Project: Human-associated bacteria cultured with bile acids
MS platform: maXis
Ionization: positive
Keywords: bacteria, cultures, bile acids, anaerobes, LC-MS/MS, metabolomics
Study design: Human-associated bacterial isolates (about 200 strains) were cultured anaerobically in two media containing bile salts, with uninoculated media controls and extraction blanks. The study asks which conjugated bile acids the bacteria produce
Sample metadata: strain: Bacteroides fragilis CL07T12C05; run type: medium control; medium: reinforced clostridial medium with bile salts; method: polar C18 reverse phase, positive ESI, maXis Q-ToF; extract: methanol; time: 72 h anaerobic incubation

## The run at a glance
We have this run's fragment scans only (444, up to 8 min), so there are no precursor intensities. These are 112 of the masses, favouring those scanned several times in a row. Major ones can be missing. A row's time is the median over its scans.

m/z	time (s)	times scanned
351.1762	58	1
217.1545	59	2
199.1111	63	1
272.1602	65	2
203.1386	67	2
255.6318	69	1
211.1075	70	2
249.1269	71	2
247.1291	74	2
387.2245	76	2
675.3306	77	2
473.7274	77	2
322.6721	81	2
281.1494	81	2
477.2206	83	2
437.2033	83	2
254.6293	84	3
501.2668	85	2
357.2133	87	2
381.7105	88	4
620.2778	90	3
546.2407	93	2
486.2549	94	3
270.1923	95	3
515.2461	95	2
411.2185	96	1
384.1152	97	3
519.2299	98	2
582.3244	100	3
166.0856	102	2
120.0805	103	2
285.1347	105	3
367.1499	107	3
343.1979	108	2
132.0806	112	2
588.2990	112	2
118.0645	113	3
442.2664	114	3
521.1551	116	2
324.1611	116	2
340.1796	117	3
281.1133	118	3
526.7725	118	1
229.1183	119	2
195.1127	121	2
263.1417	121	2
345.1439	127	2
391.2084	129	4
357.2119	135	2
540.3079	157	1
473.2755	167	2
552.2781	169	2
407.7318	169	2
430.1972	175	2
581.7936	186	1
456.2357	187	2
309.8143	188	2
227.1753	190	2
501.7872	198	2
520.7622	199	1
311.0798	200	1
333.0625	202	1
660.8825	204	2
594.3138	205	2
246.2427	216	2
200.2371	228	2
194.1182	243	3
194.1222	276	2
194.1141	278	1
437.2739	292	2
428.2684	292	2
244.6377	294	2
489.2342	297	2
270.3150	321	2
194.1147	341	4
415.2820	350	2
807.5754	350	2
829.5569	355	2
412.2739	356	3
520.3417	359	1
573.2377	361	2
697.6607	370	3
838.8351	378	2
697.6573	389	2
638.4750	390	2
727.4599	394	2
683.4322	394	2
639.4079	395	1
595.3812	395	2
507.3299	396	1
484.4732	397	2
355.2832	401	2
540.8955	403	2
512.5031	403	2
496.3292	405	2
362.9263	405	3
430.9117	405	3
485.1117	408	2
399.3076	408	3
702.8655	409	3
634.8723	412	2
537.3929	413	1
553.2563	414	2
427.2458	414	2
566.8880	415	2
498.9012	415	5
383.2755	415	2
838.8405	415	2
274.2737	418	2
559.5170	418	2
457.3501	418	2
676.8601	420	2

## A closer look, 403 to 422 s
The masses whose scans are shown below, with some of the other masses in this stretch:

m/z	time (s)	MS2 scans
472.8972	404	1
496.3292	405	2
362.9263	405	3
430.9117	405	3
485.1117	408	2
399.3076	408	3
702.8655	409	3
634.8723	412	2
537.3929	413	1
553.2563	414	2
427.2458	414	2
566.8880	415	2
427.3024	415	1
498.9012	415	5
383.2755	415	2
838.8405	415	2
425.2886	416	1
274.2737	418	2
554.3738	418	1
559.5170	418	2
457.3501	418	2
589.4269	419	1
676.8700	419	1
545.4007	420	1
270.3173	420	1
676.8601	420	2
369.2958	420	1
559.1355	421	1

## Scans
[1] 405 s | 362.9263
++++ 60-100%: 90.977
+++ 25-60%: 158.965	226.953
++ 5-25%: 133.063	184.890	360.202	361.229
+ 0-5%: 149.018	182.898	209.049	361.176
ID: Reads as salt cluster ion. (p = 0.80)

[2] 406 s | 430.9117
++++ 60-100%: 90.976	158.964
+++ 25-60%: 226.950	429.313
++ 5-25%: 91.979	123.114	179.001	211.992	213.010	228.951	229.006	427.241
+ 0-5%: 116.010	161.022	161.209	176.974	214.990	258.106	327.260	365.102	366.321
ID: Reads as salt cluster ion. (p = 0.84)

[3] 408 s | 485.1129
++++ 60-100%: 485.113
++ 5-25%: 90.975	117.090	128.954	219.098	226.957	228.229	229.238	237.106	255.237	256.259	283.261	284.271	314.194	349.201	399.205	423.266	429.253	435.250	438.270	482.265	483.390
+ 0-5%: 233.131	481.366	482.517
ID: Ion formula probably C23H21F3N2NaO3S+. Another ion of the same compound would help confirm this.

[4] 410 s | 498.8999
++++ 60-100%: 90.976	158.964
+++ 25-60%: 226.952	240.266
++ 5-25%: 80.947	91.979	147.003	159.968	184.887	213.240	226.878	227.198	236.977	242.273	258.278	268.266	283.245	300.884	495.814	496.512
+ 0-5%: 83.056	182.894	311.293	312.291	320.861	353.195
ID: Reads as salt cluster ion. (p = 0.80)

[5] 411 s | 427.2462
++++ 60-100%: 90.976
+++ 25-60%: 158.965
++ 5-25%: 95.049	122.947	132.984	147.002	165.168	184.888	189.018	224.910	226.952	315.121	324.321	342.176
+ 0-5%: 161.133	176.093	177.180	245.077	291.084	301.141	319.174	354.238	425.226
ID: Ion formula probably C24H36NaO5+. A better scan would help confirm this. Much of the strong signal is not assigned to this ion.

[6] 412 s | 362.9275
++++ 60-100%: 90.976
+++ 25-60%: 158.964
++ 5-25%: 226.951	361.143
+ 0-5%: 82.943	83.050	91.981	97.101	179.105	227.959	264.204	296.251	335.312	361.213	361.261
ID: Reads as salt cluster ion. (p = 0.80)

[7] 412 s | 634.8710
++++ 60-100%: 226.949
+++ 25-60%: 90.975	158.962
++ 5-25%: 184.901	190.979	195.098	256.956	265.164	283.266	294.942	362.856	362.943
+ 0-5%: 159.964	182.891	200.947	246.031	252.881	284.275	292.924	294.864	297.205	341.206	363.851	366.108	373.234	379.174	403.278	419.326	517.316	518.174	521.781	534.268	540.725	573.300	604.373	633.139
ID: Reads as salt cluster ion. (p = 0.80)

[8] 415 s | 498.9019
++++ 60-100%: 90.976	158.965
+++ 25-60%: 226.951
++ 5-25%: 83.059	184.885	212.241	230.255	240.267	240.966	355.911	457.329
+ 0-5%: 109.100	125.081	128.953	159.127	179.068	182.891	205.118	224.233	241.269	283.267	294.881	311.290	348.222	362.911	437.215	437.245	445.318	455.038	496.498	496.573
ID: Reads as salt cluster ion. (p = 0.96)

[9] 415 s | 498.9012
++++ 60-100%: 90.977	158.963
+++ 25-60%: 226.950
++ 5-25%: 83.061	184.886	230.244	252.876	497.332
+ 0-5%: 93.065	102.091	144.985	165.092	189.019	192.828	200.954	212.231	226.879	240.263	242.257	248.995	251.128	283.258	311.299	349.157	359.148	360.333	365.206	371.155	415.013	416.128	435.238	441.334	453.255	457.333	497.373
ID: Reads as salt cluster ion. (p = 0.80)

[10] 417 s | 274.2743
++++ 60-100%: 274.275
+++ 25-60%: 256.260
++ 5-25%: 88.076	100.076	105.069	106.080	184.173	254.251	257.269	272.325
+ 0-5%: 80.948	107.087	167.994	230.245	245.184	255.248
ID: Ion C16H36NO2+, likely [M+H]+ of C16H35NO2; structure open.

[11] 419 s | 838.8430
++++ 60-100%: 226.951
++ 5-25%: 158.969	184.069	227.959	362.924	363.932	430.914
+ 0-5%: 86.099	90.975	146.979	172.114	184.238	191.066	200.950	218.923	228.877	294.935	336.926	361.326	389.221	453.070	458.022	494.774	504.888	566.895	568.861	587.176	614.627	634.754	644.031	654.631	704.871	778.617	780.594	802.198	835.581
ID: Reads as salt cluster ion. (p = 0.71)

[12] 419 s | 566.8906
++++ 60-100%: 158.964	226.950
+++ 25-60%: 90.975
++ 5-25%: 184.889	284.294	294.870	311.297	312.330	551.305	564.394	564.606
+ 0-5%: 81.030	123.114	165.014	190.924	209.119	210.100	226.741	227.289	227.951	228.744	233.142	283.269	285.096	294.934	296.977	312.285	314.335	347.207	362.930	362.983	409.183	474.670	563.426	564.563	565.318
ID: Reads as salt cluster ion. A better scan would help confirm this. (p = 0.80)

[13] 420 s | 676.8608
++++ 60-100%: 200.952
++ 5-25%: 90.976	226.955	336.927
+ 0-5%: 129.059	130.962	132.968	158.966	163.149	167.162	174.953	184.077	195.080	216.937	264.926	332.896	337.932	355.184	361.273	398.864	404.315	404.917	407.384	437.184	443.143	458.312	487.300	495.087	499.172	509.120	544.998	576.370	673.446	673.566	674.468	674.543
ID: Reads as inorganic or metal-containing ion. (p = 0.80)

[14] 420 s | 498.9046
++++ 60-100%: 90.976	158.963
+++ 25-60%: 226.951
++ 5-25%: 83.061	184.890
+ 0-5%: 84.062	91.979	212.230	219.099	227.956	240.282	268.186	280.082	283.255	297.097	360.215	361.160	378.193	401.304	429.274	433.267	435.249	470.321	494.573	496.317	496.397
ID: Reads as salt cluster ion. (p = 0.96)

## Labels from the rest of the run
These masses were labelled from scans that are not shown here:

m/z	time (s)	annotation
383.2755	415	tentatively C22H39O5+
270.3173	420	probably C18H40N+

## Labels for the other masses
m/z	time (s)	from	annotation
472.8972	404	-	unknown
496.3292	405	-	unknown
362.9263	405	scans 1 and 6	probably a salt cluster ion
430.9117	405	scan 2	probably a salt cluster ion
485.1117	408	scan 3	tentatively C23H21F3N2NaO3S+
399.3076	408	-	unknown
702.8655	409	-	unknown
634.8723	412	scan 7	probably a salt cluster ion
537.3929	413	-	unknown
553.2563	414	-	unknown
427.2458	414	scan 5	tentatively C24H36NaO5+ (the spectrum may be mixed)
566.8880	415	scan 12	probably a salt cluster ion
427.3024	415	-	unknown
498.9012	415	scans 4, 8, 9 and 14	probably a salt cluster ion
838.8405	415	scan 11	probably a salt cluster ion
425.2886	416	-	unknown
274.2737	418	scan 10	probably C16H35NO2 [M+H]+
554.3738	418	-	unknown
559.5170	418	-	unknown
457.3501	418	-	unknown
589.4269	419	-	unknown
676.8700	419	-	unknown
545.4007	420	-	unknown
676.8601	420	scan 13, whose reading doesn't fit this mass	unknown
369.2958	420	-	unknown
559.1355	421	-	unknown